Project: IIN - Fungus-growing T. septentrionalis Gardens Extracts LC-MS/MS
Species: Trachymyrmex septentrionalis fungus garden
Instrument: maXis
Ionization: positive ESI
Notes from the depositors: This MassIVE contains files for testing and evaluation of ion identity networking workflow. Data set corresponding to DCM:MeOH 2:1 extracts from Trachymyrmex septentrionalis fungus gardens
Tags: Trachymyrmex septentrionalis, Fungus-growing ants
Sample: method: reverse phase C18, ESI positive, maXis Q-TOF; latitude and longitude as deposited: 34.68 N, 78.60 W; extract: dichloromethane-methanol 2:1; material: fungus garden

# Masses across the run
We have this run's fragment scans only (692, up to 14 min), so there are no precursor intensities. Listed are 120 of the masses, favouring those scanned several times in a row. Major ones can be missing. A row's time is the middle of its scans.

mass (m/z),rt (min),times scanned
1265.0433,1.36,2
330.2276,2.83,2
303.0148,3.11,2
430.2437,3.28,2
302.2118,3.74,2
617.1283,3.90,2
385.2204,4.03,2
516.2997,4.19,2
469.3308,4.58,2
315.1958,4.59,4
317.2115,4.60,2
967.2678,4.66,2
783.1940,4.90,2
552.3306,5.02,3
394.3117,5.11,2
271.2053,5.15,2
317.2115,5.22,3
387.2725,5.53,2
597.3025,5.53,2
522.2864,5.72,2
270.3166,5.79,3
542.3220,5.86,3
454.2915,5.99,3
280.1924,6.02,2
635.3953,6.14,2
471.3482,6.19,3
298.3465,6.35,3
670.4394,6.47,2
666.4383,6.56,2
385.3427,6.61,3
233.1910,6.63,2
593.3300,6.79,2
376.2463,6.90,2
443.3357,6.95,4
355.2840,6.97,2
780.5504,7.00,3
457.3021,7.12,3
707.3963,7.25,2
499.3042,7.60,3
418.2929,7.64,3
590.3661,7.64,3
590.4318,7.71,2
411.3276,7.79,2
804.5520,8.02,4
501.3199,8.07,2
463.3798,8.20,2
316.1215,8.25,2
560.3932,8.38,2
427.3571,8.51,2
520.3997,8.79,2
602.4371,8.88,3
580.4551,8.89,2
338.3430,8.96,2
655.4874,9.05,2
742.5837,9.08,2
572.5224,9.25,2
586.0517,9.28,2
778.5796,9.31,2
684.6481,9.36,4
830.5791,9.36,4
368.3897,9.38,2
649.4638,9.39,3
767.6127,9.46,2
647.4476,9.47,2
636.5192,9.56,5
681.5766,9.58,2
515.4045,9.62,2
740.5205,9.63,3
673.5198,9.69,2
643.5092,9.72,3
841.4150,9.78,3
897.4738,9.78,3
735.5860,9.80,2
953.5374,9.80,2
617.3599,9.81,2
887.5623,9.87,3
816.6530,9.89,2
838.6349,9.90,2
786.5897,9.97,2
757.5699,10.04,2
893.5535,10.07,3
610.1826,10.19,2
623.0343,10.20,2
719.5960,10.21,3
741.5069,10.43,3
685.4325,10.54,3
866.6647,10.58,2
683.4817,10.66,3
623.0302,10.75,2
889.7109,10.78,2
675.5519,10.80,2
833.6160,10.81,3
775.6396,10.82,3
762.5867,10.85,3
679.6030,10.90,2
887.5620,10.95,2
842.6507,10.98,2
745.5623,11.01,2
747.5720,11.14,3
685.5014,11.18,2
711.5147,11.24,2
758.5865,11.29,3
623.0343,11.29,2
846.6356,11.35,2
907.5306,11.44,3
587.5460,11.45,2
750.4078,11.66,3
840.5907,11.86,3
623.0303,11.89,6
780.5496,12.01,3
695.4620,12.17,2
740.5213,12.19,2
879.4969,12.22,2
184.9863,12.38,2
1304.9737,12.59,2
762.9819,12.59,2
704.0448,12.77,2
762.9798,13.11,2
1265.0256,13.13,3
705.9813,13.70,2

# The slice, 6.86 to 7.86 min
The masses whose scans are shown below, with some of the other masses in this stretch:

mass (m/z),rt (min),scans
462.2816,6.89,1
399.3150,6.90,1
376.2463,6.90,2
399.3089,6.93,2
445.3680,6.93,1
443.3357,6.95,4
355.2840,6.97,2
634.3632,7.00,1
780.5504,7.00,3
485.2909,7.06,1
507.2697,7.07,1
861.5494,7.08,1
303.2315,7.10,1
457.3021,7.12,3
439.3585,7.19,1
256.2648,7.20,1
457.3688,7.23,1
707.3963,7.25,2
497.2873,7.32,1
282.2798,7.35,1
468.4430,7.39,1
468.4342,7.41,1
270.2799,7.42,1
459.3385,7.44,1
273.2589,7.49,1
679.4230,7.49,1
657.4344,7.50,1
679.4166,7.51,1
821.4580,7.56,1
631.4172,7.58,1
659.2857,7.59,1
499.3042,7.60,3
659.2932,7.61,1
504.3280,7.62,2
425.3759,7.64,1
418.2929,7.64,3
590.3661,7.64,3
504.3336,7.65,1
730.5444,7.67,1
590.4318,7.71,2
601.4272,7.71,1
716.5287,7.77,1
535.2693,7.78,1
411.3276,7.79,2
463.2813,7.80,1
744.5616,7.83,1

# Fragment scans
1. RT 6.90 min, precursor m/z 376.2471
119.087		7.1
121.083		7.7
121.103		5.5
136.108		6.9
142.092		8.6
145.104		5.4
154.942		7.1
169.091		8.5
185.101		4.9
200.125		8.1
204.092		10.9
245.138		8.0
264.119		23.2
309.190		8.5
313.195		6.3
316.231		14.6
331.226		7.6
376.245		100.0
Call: Ion formula probably C20H35NNaO4+. This scan alone may not settle the call.

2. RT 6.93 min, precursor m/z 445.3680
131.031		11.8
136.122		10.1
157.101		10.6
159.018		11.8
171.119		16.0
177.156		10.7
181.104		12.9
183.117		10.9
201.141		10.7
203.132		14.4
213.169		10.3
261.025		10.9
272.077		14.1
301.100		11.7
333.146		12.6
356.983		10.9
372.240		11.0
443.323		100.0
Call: Ion formula probably C29H49O3+. This spectrum alone may not be enough to confirm it. Much of the strong signal is not assigned to this ion.

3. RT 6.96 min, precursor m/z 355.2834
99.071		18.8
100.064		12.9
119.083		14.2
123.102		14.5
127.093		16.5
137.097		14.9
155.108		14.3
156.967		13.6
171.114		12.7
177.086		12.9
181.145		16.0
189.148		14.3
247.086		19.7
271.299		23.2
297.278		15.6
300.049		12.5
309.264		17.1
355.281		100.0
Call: Ion formula probably C21H39O4+. Much of the strong signal is not assigned to this ion.

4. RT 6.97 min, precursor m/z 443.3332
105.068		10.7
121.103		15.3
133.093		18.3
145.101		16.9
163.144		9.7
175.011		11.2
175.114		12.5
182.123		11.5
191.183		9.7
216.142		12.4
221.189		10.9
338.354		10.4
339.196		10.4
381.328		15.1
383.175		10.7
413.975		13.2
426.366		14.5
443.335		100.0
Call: Small ions: 145.101 C11H13+. No confident formula. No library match.

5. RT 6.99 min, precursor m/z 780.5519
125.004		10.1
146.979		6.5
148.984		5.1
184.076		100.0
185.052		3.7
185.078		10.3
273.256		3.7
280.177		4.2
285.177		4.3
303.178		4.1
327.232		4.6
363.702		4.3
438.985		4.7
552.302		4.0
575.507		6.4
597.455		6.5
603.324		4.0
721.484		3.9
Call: C44H79NO8P+; most likely C44H78NO8P as [M+H]+. No structure assigned.
Assigned peaks: 184.076 C12H10NO+

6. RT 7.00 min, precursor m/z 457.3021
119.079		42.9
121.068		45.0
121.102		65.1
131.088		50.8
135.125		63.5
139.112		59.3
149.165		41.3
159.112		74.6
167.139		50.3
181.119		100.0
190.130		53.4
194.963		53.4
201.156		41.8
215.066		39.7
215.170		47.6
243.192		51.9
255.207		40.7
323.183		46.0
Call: Small ions: 139.112 C9H15O+, 121.102 C9H13+. No confident formula. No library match.

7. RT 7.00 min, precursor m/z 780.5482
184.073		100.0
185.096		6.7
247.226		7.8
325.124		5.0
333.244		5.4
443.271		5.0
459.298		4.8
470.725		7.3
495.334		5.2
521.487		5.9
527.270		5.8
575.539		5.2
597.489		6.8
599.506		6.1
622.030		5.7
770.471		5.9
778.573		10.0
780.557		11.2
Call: Fragments are those of a phosphatidylcholine. Mass fits PC 36:5, C44H78NO8P, as [M+H]+. Sum composition; the individual chains are not resolved.
Assigned peaks: 184.073 C5H15NO4P+; 185.096 C13H13O+; 247.226 C14H31O3+; 325.124 C23H17O2+; 333.244 C21H33O3+; 575.539 C38H71O3+; 780.557 C44H79NO8P+ (precursor)

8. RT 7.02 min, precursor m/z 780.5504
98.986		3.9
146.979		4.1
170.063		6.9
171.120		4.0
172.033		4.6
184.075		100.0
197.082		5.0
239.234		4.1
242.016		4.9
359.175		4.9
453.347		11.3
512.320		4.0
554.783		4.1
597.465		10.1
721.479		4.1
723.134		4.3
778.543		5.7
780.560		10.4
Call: Likely the lipid PC 36:5 (C44H78NO8P, [M+H]+).
Assigned peaks: 184.075 C12H10NO+; 197.082 C10H13O4+; 359.175 C21H28O3P+; 453.347 C27H50O3P+; 721.479 C41H70O8P+ (loss of C3H9N); 780.560 C44H79NO8P+ (precursor)

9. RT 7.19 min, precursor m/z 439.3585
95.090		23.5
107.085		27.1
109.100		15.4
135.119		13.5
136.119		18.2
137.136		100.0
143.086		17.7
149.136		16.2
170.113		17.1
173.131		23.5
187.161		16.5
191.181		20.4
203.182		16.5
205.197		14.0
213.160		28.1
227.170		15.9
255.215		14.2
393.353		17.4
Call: Ion formula probably C30H47O2+. Much of the strong signal is not assigned to this ion.

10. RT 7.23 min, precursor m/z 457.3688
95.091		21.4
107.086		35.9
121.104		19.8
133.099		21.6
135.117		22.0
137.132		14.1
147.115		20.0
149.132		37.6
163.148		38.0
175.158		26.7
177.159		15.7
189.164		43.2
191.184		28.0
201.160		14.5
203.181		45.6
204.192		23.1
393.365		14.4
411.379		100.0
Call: Composition C30H49O3+; not identified further. Much of the strong signal is not assigned to this ion.

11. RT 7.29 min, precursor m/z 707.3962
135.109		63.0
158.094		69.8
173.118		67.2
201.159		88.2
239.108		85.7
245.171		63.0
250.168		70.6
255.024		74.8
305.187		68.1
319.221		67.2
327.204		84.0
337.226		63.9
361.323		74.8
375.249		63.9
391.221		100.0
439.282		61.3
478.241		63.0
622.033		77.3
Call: Ion formula probably C36H60NaO12+. This ion alone may not settle the call.

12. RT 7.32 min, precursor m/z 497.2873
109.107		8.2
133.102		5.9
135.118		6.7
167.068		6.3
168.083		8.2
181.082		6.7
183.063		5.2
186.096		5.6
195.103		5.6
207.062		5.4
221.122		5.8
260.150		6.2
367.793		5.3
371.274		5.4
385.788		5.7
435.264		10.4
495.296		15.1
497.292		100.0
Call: Small ions: 135.118 C10H15+, 133.102 C10H13+. No confident formula. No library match.

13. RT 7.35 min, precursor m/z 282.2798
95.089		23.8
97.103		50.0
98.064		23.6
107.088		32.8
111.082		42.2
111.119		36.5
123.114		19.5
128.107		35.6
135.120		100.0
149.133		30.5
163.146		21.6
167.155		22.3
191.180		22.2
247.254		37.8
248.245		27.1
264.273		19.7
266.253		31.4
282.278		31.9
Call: Ion formula probably C18H36NO+. Much of the strong signal is not assigned to this ion.

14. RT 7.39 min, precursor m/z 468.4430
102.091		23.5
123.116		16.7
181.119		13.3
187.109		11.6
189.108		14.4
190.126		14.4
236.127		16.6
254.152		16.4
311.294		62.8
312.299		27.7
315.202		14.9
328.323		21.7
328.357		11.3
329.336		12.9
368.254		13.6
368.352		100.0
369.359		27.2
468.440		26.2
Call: [M+H]+ of C29H57NO3; a weak lead is CCCCCCCCCCCCCCCCCC(=O)OCCN1C(C)(C)CC(O)CC1(C)C or something close to it. This scan alone may not settle the call.
Assigned peaks: 102.091 C5H12NO+; 123.116 C9H15+; 311.294 C20H39O2+; 328.323 C20H42NO2+; 328.357 C21H46NO+; 368.352 C23H46NO2+; 468.440 C29H58NO3+ (precursor)

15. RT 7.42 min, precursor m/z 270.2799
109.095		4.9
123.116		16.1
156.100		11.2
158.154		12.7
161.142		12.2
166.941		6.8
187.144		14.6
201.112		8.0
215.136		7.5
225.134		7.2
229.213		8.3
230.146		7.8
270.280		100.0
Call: Composition C17H36NO+; not identified further. This scan alone may not settle the call.

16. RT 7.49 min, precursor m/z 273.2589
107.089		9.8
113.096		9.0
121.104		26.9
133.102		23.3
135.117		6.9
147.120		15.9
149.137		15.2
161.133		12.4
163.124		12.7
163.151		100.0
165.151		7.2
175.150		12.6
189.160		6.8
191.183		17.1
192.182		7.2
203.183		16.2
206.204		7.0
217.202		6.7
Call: Ion formula probably C20H33+. Much of the strong signal is not assigned to this ion.

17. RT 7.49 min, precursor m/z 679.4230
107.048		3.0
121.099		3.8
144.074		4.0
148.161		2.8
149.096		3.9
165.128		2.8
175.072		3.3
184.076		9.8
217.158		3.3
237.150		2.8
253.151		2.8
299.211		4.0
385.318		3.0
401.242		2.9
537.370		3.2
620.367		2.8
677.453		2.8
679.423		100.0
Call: Small ions: 165.128 C11H17O+. No confident formula. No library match.

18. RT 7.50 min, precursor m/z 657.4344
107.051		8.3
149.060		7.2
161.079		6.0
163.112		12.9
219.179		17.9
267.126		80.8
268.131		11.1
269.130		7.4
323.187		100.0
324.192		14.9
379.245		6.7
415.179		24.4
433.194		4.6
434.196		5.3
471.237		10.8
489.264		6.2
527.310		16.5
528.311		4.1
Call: [M+H]+ of C39H60O8; best candidate, uncertain: CC(C)(C)c1cc(CCC(=O)OCC(CO)(CO)COC(=O)CCc2cc(C(C)(C)C)c(O)c(C(C)(C)C)c2)cc(C(C)(C)C)c1O.

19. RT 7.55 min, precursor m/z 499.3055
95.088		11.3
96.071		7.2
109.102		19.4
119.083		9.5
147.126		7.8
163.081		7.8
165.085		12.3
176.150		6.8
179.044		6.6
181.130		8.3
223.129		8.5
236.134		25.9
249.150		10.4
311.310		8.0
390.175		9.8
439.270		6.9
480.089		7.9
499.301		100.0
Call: Ion formula probably C28H44NaO6+. This spectrum alone may not be enough to confirm it.

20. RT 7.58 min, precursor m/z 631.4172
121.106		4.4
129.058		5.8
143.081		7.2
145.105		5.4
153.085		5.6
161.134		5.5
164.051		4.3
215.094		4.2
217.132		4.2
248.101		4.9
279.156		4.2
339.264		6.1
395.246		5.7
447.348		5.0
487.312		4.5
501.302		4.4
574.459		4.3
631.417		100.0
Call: Ion formula probably C35H60NaO8+. This ion alone may not settle the call.

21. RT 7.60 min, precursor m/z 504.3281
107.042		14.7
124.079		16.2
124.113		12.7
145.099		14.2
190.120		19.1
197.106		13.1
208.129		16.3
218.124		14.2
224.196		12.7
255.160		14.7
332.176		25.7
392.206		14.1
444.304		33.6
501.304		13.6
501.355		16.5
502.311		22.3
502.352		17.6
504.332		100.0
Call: Composition C27H47NNaO6+; not identified further. This scan alone may not settle the call.

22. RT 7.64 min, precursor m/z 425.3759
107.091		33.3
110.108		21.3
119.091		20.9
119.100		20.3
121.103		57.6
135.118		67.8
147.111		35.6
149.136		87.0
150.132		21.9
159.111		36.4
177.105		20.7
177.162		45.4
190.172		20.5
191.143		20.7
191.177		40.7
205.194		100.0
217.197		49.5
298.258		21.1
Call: Ion formula probably C30H49O+. Much of the strong signal is not assigned to this ion.

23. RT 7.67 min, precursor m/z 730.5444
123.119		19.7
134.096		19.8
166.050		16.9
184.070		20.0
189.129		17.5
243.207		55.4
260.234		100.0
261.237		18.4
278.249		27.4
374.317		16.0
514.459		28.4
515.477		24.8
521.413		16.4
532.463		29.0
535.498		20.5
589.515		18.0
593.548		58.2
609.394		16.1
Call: Small ions: 134.096 C9H12N+. No confident formula. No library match.

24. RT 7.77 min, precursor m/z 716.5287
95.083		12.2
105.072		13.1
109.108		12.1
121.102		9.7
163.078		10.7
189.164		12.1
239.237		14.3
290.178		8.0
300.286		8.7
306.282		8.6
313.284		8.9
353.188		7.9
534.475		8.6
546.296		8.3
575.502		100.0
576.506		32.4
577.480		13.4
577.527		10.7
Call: Small ions: 121.102 C9H13+. No confident formula. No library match.

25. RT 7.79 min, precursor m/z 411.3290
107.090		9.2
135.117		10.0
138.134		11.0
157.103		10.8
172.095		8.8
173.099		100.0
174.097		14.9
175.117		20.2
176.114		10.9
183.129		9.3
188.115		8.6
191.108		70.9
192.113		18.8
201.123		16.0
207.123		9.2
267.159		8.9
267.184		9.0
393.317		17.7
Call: Composition C28H43O2+; not identified further. This scan alone may not settle the call. Much of the strong signal is not assigned to this ion.

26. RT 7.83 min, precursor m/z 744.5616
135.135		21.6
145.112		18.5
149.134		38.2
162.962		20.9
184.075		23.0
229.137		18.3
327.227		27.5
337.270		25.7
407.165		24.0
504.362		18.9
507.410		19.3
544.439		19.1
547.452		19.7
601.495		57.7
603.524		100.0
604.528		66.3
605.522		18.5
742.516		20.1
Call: Ion formula probably C41H78NO10+. This scan alone may not settle the call.

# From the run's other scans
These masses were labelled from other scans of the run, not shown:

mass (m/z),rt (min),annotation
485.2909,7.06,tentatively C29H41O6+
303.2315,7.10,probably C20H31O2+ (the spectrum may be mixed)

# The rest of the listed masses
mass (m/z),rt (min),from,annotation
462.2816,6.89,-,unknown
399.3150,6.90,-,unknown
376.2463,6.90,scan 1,tentatively C20H35NNaO4+
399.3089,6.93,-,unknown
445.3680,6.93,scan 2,tentatively C29H49O3+ (the spectrum may be mixed)
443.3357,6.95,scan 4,unknown
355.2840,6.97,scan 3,tentatively C21H39O4+ (the spectrum may be mixed)
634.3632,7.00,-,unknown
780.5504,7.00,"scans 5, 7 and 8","PC 36:5, C44H78NO8P [M+H]+"
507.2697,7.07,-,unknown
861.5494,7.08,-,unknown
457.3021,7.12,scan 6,unknown
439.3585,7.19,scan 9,tentatively C30H47O2+ (the spectrum may be mixed)
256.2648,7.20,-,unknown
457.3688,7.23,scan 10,probably C30H49O3+ (the spectrum may be mixed)
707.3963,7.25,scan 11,tentatively C36H60NaO12+
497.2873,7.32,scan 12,unknown
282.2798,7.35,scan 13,tentatively C18H36NO+ (the spectrum may be mixed)
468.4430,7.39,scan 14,"tentatively CCCCCCCCCCCCCCCCCC(=O)OCCN1C(C)(C)CC(O)CC1(C)C or an isomer, C29H57NO3 [M+H]+, usually a lab contaminant"
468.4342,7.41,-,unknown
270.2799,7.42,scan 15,probably C17H36NO+
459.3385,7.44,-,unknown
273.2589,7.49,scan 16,tentatively C20H33+ (the spectrum may be mixed)
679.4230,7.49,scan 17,unknown
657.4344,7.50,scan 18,"tentatively CC(C)(C)c1cc(CCC(=O)OCC(CO)(CO)COC(=O)CCc2cc(C(C)(C)C)c(O)c(C(C)(C)C)c2)cc(C(C)(C)C)c1O, C39H60O8 [M+H]+, usually a lab contaminant"
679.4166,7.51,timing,"probably [M+Na]+ of the molecule that gives 657.4344 (C39H60O8), usually a lab contaminant"
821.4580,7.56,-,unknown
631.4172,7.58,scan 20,tentatively C35H60NaO8+
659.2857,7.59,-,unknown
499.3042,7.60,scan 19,tentatively C28H44NaO6+
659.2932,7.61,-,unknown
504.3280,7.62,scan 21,probably C27H47NNaO6+
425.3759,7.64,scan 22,tentatively C30H49O+ (the spectrum may be mixed)
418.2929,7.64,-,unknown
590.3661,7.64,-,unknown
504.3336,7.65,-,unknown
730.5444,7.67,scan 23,unknown
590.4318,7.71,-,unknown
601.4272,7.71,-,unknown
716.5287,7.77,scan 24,unknown
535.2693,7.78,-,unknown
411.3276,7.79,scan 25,probably C28H43O2+ (the spectrum may be mixed)
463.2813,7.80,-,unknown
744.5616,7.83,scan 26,tentatively C41H78NO10+

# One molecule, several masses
- At 7.50 min, 2 masses probably come from one molecule, tentatively CC(C)(C)c1cc(CCC(=O)OCC(CO)(CO)COC(=O)CCc2cc(C(C)(C)C)c(O)c(C(C)(C)C)c2)cc(C(C)(C)C)c1O (C39H60O8), usually a lab contaminant: 657.4344 [M+H]+ and 679.4166 [M+Na]+.